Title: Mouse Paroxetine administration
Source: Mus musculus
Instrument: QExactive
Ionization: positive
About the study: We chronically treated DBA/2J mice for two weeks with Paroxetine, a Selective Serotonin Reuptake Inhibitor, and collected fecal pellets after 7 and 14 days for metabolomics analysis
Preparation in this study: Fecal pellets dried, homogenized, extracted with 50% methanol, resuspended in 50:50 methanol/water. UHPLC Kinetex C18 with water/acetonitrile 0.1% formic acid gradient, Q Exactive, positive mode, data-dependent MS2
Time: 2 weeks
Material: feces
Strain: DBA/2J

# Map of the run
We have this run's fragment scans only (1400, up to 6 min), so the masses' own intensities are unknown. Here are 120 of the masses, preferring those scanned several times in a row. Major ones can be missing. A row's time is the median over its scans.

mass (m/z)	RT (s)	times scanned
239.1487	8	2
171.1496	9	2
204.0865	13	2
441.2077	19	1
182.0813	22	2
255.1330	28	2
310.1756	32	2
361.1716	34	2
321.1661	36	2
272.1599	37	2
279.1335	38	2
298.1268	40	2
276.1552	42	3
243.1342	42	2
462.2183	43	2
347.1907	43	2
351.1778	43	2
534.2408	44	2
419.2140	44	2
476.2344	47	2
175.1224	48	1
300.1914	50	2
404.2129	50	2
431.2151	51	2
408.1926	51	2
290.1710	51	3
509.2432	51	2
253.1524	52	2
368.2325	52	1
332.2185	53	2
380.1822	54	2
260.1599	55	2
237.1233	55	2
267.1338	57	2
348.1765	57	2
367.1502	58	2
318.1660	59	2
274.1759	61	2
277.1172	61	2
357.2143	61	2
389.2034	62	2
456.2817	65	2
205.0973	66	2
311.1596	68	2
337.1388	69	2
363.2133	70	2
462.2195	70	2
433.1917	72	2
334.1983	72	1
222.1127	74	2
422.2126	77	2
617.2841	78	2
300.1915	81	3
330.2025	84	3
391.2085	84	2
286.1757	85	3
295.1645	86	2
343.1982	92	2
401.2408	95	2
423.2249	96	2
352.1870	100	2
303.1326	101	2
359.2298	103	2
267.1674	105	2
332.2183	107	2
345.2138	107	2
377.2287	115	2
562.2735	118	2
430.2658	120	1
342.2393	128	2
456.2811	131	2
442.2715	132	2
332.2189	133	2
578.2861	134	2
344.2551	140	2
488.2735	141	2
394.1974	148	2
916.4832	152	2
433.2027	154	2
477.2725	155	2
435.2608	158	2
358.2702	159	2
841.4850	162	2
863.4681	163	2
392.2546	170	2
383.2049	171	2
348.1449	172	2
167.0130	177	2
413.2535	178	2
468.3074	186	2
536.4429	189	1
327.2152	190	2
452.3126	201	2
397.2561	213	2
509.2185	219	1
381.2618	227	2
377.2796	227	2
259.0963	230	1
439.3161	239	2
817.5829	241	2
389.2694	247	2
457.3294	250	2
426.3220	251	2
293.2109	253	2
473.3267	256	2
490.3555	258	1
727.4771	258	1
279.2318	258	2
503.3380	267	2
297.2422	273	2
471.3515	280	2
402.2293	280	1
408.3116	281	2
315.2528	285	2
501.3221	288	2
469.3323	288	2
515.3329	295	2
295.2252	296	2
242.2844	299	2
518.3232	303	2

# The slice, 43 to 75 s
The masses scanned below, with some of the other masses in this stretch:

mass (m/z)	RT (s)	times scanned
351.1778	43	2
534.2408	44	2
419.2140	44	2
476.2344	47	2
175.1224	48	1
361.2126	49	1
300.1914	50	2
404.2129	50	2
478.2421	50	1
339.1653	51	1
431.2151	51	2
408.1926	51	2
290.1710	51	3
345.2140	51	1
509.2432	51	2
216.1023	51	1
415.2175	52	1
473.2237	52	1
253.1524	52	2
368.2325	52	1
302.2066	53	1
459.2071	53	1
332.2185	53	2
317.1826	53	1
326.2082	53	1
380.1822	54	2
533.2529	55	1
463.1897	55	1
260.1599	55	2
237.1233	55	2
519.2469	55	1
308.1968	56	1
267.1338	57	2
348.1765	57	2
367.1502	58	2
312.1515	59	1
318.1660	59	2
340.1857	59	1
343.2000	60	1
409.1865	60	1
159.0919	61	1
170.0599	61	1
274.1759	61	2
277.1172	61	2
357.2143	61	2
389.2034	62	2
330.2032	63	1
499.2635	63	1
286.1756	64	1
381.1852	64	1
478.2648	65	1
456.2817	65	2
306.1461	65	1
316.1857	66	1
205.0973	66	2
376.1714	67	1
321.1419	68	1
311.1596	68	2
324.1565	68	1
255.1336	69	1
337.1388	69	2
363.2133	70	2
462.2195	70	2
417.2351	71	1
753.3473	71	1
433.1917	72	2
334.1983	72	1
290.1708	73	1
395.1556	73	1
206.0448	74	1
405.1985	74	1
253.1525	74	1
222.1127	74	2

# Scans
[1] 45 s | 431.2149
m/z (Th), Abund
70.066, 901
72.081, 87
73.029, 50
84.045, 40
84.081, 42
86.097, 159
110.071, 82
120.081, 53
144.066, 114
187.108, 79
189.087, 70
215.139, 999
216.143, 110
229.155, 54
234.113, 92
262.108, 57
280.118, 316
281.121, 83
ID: Low-mass fragments fit 144.066 C6H10NO3+, 120.081 C8H10N+, 86.097 C5H12N+, 73.029 C3H5O2+, 72.081 C4H10N+, 70.066 C4H8N+. No formula scored well. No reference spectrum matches.

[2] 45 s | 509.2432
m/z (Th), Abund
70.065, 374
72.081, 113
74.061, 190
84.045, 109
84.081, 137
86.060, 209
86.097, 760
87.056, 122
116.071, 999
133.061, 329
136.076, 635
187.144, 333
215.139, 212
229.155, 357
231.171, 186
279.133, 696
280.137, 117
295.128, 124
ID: Ion formula probably C24H37N4O6S+. Confidence 0.51.
Annotated peaks:
- 70.065: C4H8N+
- 72.081: C4H10N+
- 74.061: C3H8NO+
- 84.045: C4H6NO+
- 84.081: C5H10N+
- 86.060: C4H8NO+
- 86.097: C5H12N+
- 87.056: C3H7N2O+
- 116.071: C5H10NO2+
- 133.061: C4H9N2O3+
- 136.076: C8H10NO+
- 187.144: C9H19N2O2+
- 215.139: C10H19N2O3+
- 229.155: C11H21N2O3+
- 231.171: C11H23N2O3+
- 279.133: C14H19N2O4+
- 295.128: C14H19N2O5+

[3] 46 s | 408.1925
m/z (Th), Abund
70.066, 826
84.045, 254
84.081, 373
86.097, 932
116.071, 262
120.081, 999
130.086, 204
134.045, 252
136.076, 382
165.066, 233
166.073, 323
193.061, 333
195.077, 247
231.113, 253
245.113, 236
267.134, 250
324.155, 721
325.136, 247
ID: Low-mass fragments fit 120.081 C8H10N+, 116.071 C5H10NO2+, 86.097 C5H12N+, 84.081 C5H10N+, 84.045 C4H6NO+, 70.066 C4H8N+. No formula scored well. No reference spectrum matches.

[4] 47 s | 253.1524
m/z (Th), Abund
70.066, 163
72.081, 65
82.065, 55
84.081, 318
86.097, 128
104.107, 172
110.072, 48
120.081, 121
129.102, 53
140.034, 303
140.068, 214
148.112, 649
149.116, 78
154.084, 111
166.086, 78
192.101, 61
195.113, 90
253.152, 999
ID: C11H22N2NaO3+; most likely C11H22N2O3 as [M+Na]+. No structure assigned. Confidence 0.93. Class: Carboxylic acids and derivatives.
Annotated peaks:
- 70.066: C4H8N+
- 72.081: C4H10N+
- 82.065: C5H8N+
- 84.081: C5H10N+
- 86.097: C5H12N+
- 104.107: C5H14NO+
- 120.081: C8H10N+
- 129.102: C6H13N2O+
- 140.068: C5H11NNaO2+
- 148.112: C10H14N+
- 154.084: C6H13NNaO2+
- 166.086: C9H12NO2+
- 253.152: C11H22N2NaO3+ (precursor)

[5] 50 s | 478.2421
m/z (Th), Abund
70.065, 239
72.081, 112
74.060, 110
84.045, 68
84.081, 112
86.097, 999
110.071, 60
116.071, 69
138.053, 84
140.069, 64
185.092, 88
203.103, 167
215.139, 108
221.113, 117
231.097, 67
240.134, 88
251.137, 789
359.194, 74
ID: Low-mass fragments fit 116.071 C5H10NO2+, 86.097 C5H12N+, 84.081 C5H10N+, 84.045 C4H6NO+, 74.060 C3H8NO+, 72.081 C4H10N+, 70.065 C4H8N+. No formula scored well. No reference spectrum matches.

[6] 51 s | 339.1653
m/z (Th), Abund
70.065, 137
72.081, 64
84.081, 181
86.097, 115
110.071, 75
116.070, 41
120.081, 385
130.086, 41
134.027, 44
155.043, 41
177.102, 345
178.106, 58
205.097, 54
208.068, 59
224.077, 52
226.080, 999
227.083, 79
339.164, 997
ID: C13H24N4NaO5+; most likely C13H24N4O5 as [M+Na]+. No structure assigned. Confidence 0.74.
Annotated peaks:
- 70.065: C4H8N+
- 72.081: C4H10N+
- 84.081: C5H10N+
- 86.097: C5H12N+
- 110.071: C5H8N3+
- 116.070: C5H10NO2+
- 120.081: C8H10N+
- 130.086: C6H12NO2+
- 155.043: C4H8N2NaO3+
- 177.102: C10H13N2O+
- 205.097: C11H13N2O2+
- 208.068: C7H11N3NaO3+
- 226.080: C7H13N3NaO4+
- 339.164: C13H24N4NaO5+ (precursor)

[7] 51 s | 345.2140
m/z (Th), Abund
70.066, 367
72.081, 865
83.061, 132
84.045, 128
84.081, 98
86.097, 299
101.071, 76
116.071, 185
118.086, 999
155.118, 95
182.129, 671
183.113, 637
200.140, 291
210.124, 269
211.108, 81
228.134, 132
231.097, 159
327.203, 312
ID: [M+H]+ of C15H28N4O5; a weak lead is Gln-Val-Val, CC(C)C(NC(=O)C(NC(=O)C(N)CCC(N)=O)C(C)C)C(=O)O or something close to it. Confidence 0.51.
Candidates for C15H28N4O5 [M+H]+, with the chance of each:
- 0.39 Gln-Val-Val, CC(C)C(NC(=O)C(NC(=O)C(N)CCC(N)=O)C(C)C)C(=O)O
- 0.61 none of these
Annotated peaks:
- 70.066: C4H8N+
- 72.081: C4H10N+
- 83.061: C4H7N2+
- 84.045: C4H6NO+
- 84.081: C5H10N+
- 86.097: C5H12N+
- 101.071: C4H9N2O+
- 116.071: C5H10NO2+
- 118.086: C5H12NO2+
- 155.118: C8H15N2O+
- 182.129: C9H16N3O+
- 183.113: C9H15N2O2+
- 200.140: C9H18N3O2+
- 210.124: C10H16N3O2+
- 211.108: C10H15N2O3+
- 228.134: C10H18N3O3+
- 231.097: C9H15N2O5+
- 327.203: C15H27N4O4+

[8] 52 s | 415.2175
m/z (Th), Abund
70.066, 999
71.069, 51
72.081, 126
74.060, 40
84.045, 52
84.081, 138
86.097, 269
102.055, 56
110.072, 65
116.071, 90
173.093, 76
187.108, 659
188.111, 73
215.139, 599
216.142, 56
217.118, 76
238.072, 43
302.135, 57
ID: C18H31N4O7+; most likely C18H30N4O7 as [M+H]+. No structure assigned. Confidence 0.98.
Annotated peaks:
- 70.066: C4H8N+
- 72.081: C4H10N+
- 74.060: C3H8NO+
- 84.045: C4H6NO+
- 84.081: C5H10N+
- 86.097: C5H12N+
- 102.055: C4H8NO2+
- 110.072: C5H8N3+
- 116.071: C5H10NO2+
- 173.093: C7H13N2O3+
- 187.108: C8H15N2O3+
- 215.139: C10H19N2O3+
- 217.118: C9H17N2O4+
- 238.072: C11H12NO5+
- 302.135: C12H20N3O6+

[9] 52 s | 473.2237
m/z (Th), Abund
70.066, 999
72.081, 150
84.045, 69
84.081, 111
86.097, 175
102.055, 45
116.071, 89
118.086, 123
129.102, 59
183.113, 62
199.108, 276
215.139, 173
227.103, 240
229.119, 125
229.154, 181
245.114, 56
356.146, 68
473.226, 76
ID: C20H33N4O9+; most likely C20H32N4O9 as [M+H]+. No structure assigned. Confidence 0.95.
Candidates for C20H32N4O9 [M+H]+, with the chance of each:
- 0.12 CC(C)C(NC(=O)C(CCC(=O)O)NC(=O)C(CCC(=O)O)NC(=O)C1CCCN1)C(=O)O (in silico)
- 0.88 none of these
Annotated peaks:
- 70.066: C4H8N+
- 72.081: C4H10N+
- 84.045: C4H6NO+
- 84.081: C5H10N+
- 86.097: C5H12N+
- 102.055: C4H8NO2+
- 116.071: C5H10NO2+
- 118.086: C5H12NO2+
- 129.102: C6H13N2O+
- 183.113: C9H15N2O2+
- 199.108: C9H15N2O3+
- 215.139: C10H19N2O3+
- 227.103: C10H15N2O4+
- 229.119: C10H17N2O4+
- 229.154: C11H21N2O3+
- 245.114: C10H17N2O5+
- 356.146: C15H22N3O7+
- 473.226: C20H33N4O9+ (precursor)

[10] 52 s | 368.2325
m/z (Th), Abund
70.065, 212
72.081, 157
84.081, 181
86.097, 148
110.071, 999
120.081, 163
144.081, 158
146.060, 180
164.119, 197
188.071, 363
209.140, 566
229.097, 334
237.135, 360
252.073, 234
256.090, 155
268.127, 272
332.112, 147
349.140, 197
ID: Low-mass fragments fit 144.081 C10H10N+, 120.081 C8H10N+, 86.097 C5H12N+, 84.081 C5H10N+, 72.081 C4H10N+, 70.065 C4H8N+. No formula scored well. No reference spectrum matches.

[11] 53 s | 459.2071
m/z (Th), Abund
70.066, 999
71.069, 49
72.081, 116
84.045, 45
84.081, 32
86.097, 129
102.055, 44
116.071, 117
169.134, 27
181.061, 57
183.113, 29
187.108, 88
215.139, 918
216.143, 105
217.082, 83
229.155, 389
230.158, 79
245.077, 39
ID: Ion formula C19H31N4O9+; adduct and structure open. Confidence 0.92.
Annotated peaks:
- 70.066: C4H8N+
- 72.081: C4H10N+
- 84.045: C4H6NO+
- 86.097: C5H12N+
- 102.055: C4H8NO2+
- 116.071: C5H10NO2+
- 181.061: C8H9N2O3+
- 187.108: C8H15N2O3+
- 215.139: C10H19N2O3+
- 217.082: C8H13N2O5+
- 229.155: C11H21N2O3+

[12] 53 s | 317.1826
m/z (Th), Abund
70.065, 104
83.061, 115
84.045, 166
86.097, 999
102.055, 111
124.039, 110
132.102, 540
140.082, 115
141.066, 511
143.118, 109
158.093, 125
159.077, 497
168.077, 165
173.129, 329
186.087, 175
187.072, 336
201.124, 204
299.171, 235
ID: Appears at about the same time as scan 6, and together they fit one molecule, C13H24N4O5, as [M+Na]+ there and [M+H]+ here. [M+H]+ of C13H24N4O5; a weak lead is Gln-Gly-Leu, CC(C)CC(NC(=O)CNC(=O)C(N)CCC(N)=O)C(=O)O or something close to it. Confidence 0.51.
Candidates for C13H24N4O5 [M+H]+, with the chance of each:
- 0.23 Gln-Gly-Leu, CC(C)CC(NC(=O)CNC(=O)C(N)CCC(N)=O)C(=O)O
- 0.77 none of these
Annotated peaks:
- 70.065: C4H8N+
- 83.061: C4H7N2+
- 84.045: C4H6NO+
- 86.097: C5H12N+
- 102.055: C4H8NO2+
- 124.039: C6H6NO2+
- 132.102: C6H14NO2+
- 140.082: C6H10N3O+
- 141.066: C6H9N2O2+
- 143.118: C7H15N2O+
- 158.093: C6H12N3O2+
- 159.077: C6H11N2O3+
- 168.077: C7H10N3O2+
- 173.129: C8H17N2O2+
- 186.087: C7H12N3O3+
- 187.072: C7H11N2O4+
- 201.124: C9H17N2O3+
- 299.171: C13H23N4O4+

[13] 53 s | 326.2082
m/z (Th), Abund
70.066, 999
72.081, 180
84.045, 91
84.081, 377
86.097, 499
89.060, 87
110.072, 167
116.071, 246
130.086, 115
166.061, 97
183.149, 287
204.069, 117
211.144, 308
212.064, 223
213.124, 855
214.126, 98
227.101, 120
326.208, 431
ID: [M+H]+ of C16H27N3O4; a weak lead is Ile-Pro-Pro, CCC(C)C(N)C(=O)N1CCCC1C(=O)N1CCCC1C(=O)O or something close to it. Confidence 0.53. Class: Polypeptides.
Annotated peaks:
- 70.066: C4H8N+
- 72.081: C4H10N+
- 84.045: C4H6NO+
- 84.081: C5H10N+
- 86.097: C5H12N+
- 110.072: C5H8N3+
- 116.071: C5H10NO2+
- 130.086: C6H12NO2+
- 166.061: C7H8N3O2+
- 183.149: C10H19N2O+
- 211.144: C11H19N2O2+
- 213.124: C10H17N2O3+
- 326.208: C16H28N3O4+ (precursor)

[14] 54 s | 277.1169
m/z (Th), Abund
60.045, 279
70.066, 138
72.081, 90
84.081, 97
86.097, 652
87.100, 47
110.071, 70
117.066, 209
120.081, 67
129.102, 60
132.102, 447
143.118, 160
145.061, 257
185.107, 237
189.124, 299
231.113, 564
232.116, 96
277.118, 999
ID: Ion formula probably C14H17N2O4+. Confidence 0.72.
Annotated peaks:
- 60.045: C2H6NO+
- 70.066: C4H8N+
- 72.081: C4H10N+
- 84.081: C5H10N+
- 86.097: C5H12N+
- 117.066: C4H9N2O2+
- 120.081: C8H10N+
- 129.102: C6H13N2O+
- 145.061: C5H9N2O3+
- 185.107: C12H13N2+
- 231.113: C13H15N2O2+
- 277.118: C14H17N2O4+ (precursor)

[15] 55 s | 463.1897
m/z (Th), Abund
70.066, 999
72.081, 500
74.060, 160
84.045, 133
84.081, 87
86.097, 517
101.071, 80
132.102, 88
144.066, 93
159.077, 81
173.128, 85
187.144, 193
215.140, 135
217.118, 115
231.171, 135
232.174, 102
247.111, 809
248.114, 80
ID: Low-mass fragments fit 159.077 C6H11N2O3+, 144.066 C6H10NO3+, 101.071 C4H9N2O+, 86.097 C5H12N+, 84.081 C5H10N+, 84.045 C4H6NO+, 74.060 C3H8NO+, 72.081 C4H10N+, 70.066 C4H8N+. Candidate ion formulas, none certain: C23H31N2O6S+ 0.21. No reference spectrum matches.

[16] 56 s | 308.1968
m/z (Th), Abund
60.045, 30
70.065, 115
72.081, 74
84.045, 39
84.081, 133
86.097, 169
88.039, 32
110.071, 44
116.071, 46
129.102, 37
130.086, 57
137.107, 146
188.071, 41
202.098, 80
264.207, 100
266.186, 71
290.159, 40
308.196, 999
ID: C16H26N3O3+; most likely C16H25N3O3 as [M+H]+. No structure assigned. Confidence 0.74. Class: Carboxylic acids and derivatives.
Annotated peaks:
- 60.045: C2H6NO+
- 70.065: C4H8N+
- 72.081: C4H10N+
- 84.045: C4H6NO+
- 84.081: C5H10N+
- 86.097: C5H12N+
- 88.039: C3H6NO2+
- 110.071: C5H8N3+
- 116.071: C5H10NO2+
- 129.102: C6H13N2O+
- 130.086: C6H12NO2+
- 137.107: C8H13N2+
- 264.207: C15H26N3O+
- 266.186: C14H24N3O2+
- 308.196: C16H26N3O3+ (precursor)

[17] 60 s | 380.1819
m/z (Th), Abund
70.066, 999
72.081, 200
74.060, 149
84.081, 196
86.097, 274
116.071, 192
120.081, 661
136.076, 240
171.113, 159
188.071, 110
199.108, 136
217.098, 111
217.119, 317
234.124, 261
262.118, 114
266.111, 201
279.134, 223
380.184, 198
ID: C18H26N3O6+; most likely C18H25N3O6 as [M+H]+. No structure assigned. Confidence 0.94.
Candidates for C18H25N3O6 [M+H]+, with the chance of each:
- 0.16 Tyr-Thr-Pro, CC(O)C(NC(=O)C(N)Cc1ccc(O)cc1)C(=O)N1CCCC1C(=O)O
- 0.06 Thr-Tyr-Pro, CC(O)C(N)C(=O)NC(Cc1ccc(O)cc1)C(=O)N1CCCC1C(=O)O
- 0.78 none of these
Annotated peaks:
- 70.066: C4H8N+
- 72.081: C4H10N+
- 74.060: C3H8NO+
- 84.081: C5H10N+
- 86.097: C5H12N+
- 116.071: C5H10NO2+
- 120.081: C8H10N+
- 136.076: C8H10NO+
- 171.113: C8H15N2O2+
- 188.071: C11H10NO2+
- 199.108: C9H15N2O3+
- 217.098: C12H13N2O2+
- 217.119: C9H17N2O4+
- 234.124: C12H16N3O2+
- 262.118: C13H16N3O3+
- 279.134: C14H19N2O4+
- 380.184: C18H26N3O6+ (precursor)

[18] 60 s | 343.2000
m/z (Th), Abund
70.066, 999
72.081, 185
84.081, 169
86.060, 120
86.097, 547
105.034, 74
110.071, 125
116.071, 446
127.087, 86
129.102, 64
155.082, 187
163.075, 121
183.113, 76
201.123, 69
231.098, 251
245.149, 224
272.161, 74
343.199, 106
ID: [M+H]+ of C15H26N4O5; a weak lead is Leu-Asn-Pro, CC(C)CC(N)C(=O)NC(CC(N)=O)C(=O)N1CCCC1C(=O)O or something close to it. Confidence 0.51.
Candidates for C15H26N4O5 [M+H]+, with the chance of each:
- 0.11 Leu-Asn-Pro, CC(C)CC(N)C(=O)NC(CC(N)=O)C(=O)N1CCCC1C(=O)O
- 0.06 Ile-Asn-Pro, CCC(C)C(N)C(=O)NC(CC(N)=O)C(=O)N1CCCC1C(=O)O
- 0.83 none of these
Annotated peaks:
- 70.066: C4H8N+
- 72.081: C4H10N+
- 84.081: C5H10N+
- 86.060: C4H8NO+
- 86.097: C5H12N+
- 105.034: C7H5O+
- 110.071: C5H8N3+
- 116.071: C5H10NO2+
- 127.087: C6H11N2O+
- 129.102: C6H13N2O+
- 155.082: C7H11N2O2+
- 163.075: C10H11O2+
- 183.113: C9H15N2O2+
- 201.123: C9H17N2O3+
- 231.098: C9H15N2O5+
- 245.149: C11H21N2O4+
- 272.161: C12H22N3O4+
- 343.199: C15H27N4O5+ (precursor)

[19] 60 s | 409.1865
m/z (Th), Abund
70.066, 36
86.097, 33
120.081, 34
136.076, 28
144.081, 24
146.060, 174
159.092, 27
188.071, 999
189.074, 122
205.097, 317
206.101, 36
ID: Ion formula C22H25N4O4+; adduct and structure open. Confidence 0.99. Class: Indoles and derivatives.
Annotated peaks:
- 146.060: C9H8NO+
- 188.071: C11H10NO2+
- 205.097: C11H13N2O2+

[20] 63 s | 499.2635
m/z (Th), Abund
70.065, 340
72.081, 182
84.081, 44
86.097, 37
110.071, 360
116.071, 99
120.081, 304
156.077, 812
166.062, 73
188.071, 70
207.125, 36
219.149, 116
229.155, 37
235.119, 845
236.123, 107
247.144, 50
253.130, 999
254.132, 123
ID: Ion formula C25H35N6O5+; adduct and structure open. Confidence 1.00.
Annotated peaks:
- 70.065: C4H8N+
- 72.081: C4H10N+
- 84.081: C5H10N+
- 110.071: C5H8N3+
- 116.071: C5H10NO2+
- 120.081: C8H10N+
- 156.077: C6H10N3O2+
- 166.062: C7H8N3O2+
- 188.071: C11H10NO2+
- 219.149: C13H19N2O+
- 235.119: C11H15N4O2+
- 247.144: C14H19N2O2+
- 253.130: C11H17N4O3+

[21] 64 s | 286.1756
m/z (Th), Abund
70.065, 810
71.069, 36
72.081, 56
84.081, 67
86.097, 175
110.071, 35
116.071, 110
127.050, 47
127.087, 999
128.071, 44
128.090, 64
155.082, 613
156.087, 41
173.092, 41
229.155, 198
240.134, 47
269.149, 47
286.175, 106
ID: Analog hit: diprotin A | CCC(C)C(N)C(=O)N1CCCC1C(=O)NC(C(=O)O)C(C)CC | [M+H]+ | delta -56.0626 | -C4H8. So [M+H]+ of C13H23N3O4. The scaffold is a hypothesis.
Annotated peaks:
- 70.065: C4H8N+
- 72.081: C4H10N+
- 84.081: C5H10N+
- 86.097: C5H12N+
- 116.071: C5H10NO2+
- 127.087: C6H11N2O+
- 155.082: C7H11N2O2+
- 173.092: C7H13N2O3+
- 229.155: C11H21N2O3+
- 286.175: C13H24N3O4+ (precursor)

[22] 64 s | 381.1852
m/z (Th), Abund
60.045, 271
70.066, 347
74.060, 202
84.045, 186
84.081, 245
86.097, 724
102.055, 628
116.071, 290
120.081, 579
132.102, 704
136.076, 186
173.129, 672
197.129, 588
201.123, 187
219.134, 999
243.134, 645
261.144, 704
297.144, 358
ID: C15H29N2O9+; most likely C15H28N2O9 as [M+H]+. No structure assigned. Confidence 0.98. Class: Carboxylic acids and derivatives.
Annotated peaks:
- 60.045: C2H6NO+
- 70.066: C4H8N+
- 74.060: C3H8NO+
- 84.045: C4H6NO+
- 84.081: C5H10N+
- 86.097: C5H12N+
- 102.055: C4H8NO2+
- 116.071: C5H10NO2+
- 120.081: C8H10N+
- 132.102: C6H14NO2+
- 136.076: C8H10NO+
- 173.129: C8H17N2O2+
- 197.129: C10H17N2O2+
- 201.123: C9H17N2O3+
- 219.134: C9H19N2O4+
- 243.134: C11H19N2O4+
- 261.144: C11H21N2O5+
- 297.144: C14H21N2O5+

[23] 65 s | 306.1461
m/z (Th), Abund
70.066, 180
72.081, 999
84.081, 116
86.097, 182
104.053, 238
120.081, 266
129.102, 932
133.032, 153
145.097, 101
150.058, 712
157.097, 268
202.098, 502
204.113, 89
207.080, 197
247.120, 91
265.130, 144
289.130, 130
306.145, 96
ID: C12H24N3O4S+; most likely C12H23N3O4S as [M+H]+. No structure assigned. Confidence 0.96. Class: Carboxylic acids and derivatives.
Annotated peaks:
- 70.066: C4H8N+
- 72.081: C4H10N+
- 84.081: C5H10N+
- 86.097: C5H12N+
- 104.053: C4H10NS+
- 120.081: C8H10N+
- 129.102: C6H13N2O+
- 133.032: C5H9O2S+
- 145.097: C6H13N2O2+
- 150.058: C5H12NO2S+
- 157.097: C7H13N2O2+
- 202.098: C11H12N3O+
- 204.113: C11H14N3O+
- 207.080: C7H15N2O3S+

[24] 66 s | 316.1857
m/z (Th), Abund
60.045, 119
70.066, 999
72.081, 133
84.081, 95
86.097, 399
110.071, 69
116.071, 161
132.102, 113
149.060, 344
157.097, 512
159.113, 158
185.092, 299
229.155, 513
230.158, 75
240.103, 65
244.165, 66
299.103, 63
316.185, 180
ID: C14H26N3O5+; most likely C14H25N3O5 as [M+H]+. No structure assigned. Confidence 0.96.
Candidates for C14H25N3O5 [M+H]+, with the chance of each:
- 0.12 Ser-Pro-Leu, CC(C)CC(NC(=O)C1CCCN1C(=O)C(N)CO)C(=O)O
- 0.06 Ser-Pro-Ile, CCC(C)C(NC(=O)C1CCCN1C(=O)C(N)CO)C(=O)O
- 0.82 none of these
Annotated peaks:
- 60.045: C2H6NO+
- 70.066: C4H8N+
- 72.081: C4H10N+
- 84.081: C5H10N+
- 86.097: C5H12N+
- 110.071: C5H8N3+
- 116.071: C5H10NO2+
- 132.102: C6H14NO2+
- 149.060: C9H9O2+
- 157.097: C7H13N2O2+
- 159.113: C7H15N2O2+
- 185.092: C8H13N2O3+
- 229.155: C11H21N2O3+
- 244.165: C11H22N3O3+
- 316.185: C14H26N3O5+ (precursor)

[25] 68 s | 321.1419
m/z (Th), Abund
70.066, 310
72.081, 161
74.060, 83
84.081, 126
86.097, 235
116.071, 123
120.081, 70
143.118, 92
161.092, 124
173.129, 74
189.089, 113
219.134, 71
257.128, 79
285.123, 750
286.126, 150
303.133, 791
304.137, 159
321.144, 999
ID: Ion formula C14H22N2NaO5+; adduct and structure open. This ion alone may not settle the call. Confidence 0.93.
Annotated peaks:
- 70.066: C4H8N+
- 72.081: C4H10N+
- 74.060: C3H8NO+
- 84.081: C5H10N+
- 86.097: C5H12N+
- 116.071: C5H10NO2+
- 120.081: C8H10N+
- 143.118: C7H15N2O+
- 161.092: C6H13N2O3+
- 173.129: C8H17N2O2+
- 189.089: C10H14NaO2+
- 219.134: C9H19N2O4+
- 303.133: C14H20N2NaO4+
- 321.144: C14H22N2NaO5+ (precursor)

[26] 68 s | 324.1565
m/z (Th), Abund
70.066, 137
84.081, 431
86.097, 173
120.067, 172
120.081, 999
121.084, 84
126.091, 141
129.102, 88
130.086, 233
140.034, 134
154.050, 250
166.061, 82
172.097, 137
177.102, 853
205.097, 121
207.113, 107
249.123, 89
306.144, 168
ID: C15H22N3O5+; most likely C15H21N3O5 as [M+H]+. No structure assigned. Confidence 0.91.
Candidates for C15H21N3O5 [M+H]+, with the chance of each:
- 0.23 Gly-Phe-Thr, CC(O)C(NC(=O)C(Cc1ccccc1)NC(=O)CN)C(=O)O
- 0.77 none of these
Annotated peaks:
- 70.066: C4H8N+
- 84.081: C5H10N+
- 86.097: C5H12N+
- 120.081: C8H10N+
- 126.091: C7H12NO+
- 129.102: C6H13N2O+
- 130.086: C6H12NO2+
- 140.034: C6H6NO3+
- 154.050: C7H8NO3+
- 166.061: C7H8N3O2+
- 172.097: C8H14NO3+
- 177.102: C10H13N2O+
- 205.097: C11H13N2O2+
- 207.113: C11H15N2O2+
- 249.123: C13H17N2O3+
- 306.144: C15H20N3O4+

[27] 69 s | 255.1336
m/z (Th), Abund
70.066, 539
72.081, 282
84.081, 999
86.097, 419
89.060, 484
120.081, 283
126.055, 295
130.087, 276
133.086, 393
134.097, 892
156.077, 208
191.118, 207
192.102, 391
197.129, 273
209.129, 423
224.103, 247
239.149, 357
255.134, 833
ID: Ion formula probably C12H19N2O4+. Confidence 0.88. Class: Carboxylic acids and derivatives.
Annotated peaks:
- 70.066: C4H8N+
- 72.081: C4H10N+
- 84.081: C5H10N+
- 86.097: C5H12N+
- 89.060: C4H9O2+
- 120.081: C8H10N+
- 126.055: C6H8NO2+
- 130.087: C6H12NO2+
- 133.086: C6H13O3+
- 134.097: C9H12N+
- 191.118: C11H15N2O+
- 192.102: C11H14NO2+
- 197.129: C10H17N2O2+
- 209.129: C11H17N2O2+
- 255.134: C12H19N2O4+ (precursor)

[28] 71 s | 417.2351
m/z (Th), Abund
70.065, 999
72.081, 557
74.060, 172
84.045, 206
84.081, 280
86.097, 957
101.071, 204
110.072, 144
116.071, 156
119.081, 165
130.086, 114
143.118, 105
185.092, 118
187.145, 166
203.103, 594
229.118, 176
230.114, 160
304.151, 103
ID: C18H33N4O7+; most likely C18H32N4O7 as [M+H]+. No structure assigned. Confidence 0.88.
Annotated peaks:
- 70.065: C4H8N+
- 72.081: C4H10N+
- 74.060: C3H8NO+
- 84.045: C4H6NO+
- 84.081: C5H10N+
- 86.097: C5H12N+
- 101.071: C4H9N2O+
- 110.072: C5H8N3+
- 116.071: C5H10NO2+
- 119.081: C4H11N2O2+
- 130.086: C6H12NO2+
- 143.118: C7H15N2O+
- 185.092: C8H13N2O3+
- 187.145: C9H19N2O2+
- 203.103: C8H15N2O4+
- 229.118: C10H17N2O4+
- 230.114: C9H16N3O4+
- 304.151: C12H22N3O6+

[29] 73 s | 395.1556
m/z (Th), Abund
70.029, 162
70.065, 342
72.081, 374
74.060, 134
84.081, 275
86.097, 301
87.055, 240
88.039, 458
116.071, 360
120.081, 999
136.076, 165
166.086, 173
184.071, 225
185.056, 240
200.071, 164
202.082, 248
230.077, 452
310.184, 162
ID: [M+H]+ of C17H22N4O7; probably Asn-Asp-Phe, NC(=O)CC(N)C(=O)NC(CC(=O)O)C(=O)NC(Cc1ccccc1)C(=O)O or a near isomer. Confidence 0.72.
Annotated peaks:
- 70.029: C3H4NO+
- 70.065: C4H8N+
- 72.081: C4H10N+
- 74.060: C3H8NO+
- 84.081: C5H10N+
- 86.097: C5H12N+
- 87.055: C3H7N2O+
- 88.039: C3H6NO2+
- 116.071: C5H10NO2+
- 120.081: C8H10N+
- 136.076: C8H10NO+
- 166.086: C9H12NO2+
- 184.071: C7H10N3O3+
- 185.056: C7H9N2O4+
- 200.071: C12H10NO2+
- 202.082: C7H12N3O4+
- 230.077: C8H12N3O5+

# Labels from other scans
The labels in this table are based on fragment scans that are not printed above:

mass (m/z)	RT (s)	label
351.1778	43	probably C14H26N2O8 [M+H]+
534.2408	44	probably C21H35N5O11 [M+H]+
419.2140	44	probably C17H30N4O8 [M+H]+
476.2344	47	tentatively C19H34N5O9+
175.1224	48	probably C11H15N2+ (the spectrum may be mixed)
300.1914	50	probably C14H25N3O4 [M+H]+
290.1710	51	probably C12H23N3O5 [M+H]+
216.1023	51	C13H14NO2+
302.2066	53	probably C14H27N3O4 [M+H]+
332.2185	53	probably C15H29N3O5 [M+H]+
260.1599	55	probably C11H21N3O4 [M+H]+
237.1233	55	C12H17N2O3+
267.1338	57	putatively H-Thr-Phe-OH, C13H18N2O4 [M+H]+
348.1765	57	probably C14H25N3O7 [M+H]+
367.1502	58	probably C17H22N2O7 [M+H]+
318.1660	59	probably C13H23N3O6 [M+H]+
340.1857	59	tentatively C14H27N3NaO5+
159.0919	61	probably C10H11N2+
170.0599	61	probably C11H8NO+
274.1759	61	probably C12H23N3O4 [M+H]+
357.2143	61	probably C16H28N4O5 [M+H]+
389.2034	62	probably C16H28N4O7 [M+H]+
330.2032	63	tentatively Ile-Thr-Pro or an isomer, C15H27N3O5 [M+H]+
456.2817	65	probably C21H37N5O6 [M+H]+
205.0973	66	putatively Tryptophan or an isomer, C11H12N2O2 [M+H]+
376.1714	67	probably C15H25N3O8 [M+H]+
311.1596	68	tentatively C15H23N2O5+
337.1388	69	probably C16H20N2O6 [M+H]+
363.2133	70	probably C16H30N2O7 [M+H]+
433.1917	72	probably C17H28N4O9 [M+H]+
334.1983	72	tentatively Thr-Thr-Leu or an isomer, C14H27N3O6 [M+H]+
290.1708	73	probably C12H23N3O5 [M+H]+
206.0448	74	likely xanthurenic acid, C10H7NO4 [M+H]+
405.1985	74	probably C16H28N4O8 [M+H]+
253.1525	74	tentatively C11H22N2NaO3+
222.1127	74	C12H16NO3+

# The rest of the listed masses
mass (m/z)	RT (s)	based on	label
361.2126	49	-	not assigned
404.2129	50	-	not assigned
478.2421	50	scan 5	not assigned
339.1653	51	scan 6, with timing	probably [M+Na]+ of the molecule that gives 317.1826 (tentatively Gln-Gly-Leu or an isomer)
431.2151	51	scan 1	not assigned
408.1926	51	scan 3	not assigned
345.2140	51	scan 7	tentatively Gln-Val-Val or an isomer, C15H28N4O5 [M+H]+
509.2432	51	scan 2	tentatively C24H37N4O6S+
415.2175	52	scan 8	probably C18H30N4O7 [M+H]+
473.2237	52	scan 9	probably C20H32N4O9 [M+H]+
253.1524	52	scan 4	probably C11H22N2O3 [M+Na]+
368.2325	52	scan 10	not assigned
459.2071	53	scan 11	C19H31N4O9+
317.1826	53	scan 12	tentatively Gln-Gly-Leu or an isomer, C13H24N4O5 [M+H]+
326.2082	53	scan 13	tentatively Ile-Pro-Pro or an isomer, C16H27N3O4 [M+H]+
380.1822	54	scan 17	probably C18H25N3O6 [M+H]+
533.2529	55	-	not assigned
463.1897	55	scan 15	not assigned
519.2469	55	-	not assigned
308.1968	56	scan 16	probably C16H25N3O3 [M+H]+
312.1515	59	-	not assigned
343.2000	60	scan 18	tentatively Leu-Asn-Pro or an isomer, C15H26N4O5 [M+H]+
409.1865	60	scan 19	C22H25N4O4+
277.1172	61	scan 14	tentatively C14H17N2O4+
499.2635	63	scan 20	C25H35N6O5+
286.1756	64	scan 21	probably C13H23N3O4 [M+H]+
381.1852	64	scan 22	probably C15H28N2O9 [M+H]+
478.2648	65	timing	probably [M+Na]+ of the molecule that gives 456.2817 (C21H37N5O6)
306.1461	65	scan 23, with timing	probably C12H23N3O4S [M+H]+, though it may just be [M+H-H2O]+ of the molecule that gives 324.1565 (C15H21N3O5)
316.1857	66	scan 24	probably C14H25N3O5 [M+H]+
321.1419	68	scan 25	probably C14H22N2NaO5+
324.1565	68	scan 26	probably C15H21N3O5 [M+H]+
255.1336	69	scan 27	tentatively C12H19N2O4+
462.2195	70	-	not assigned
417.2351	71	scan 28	probably C18H32N4O7 [M+H]+
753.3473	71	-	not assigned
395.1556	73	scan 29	likely Asn-Asp-Phe or an isomer, C17H22N4O7 [M+H]+

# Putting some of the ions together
- At 53 s, 2 masses probably come from one molecule, tentatively Gln-Gly-Leu or an isomer (C13H24N4O5): 317.1826 [M+H]+ and 339.1653 [M+Na]+.
- At 65 s, 2 masses probably come from one molecule, C21H37N5O6: 456.2817 [M+H]+ and 478.2648 [M+Na]+.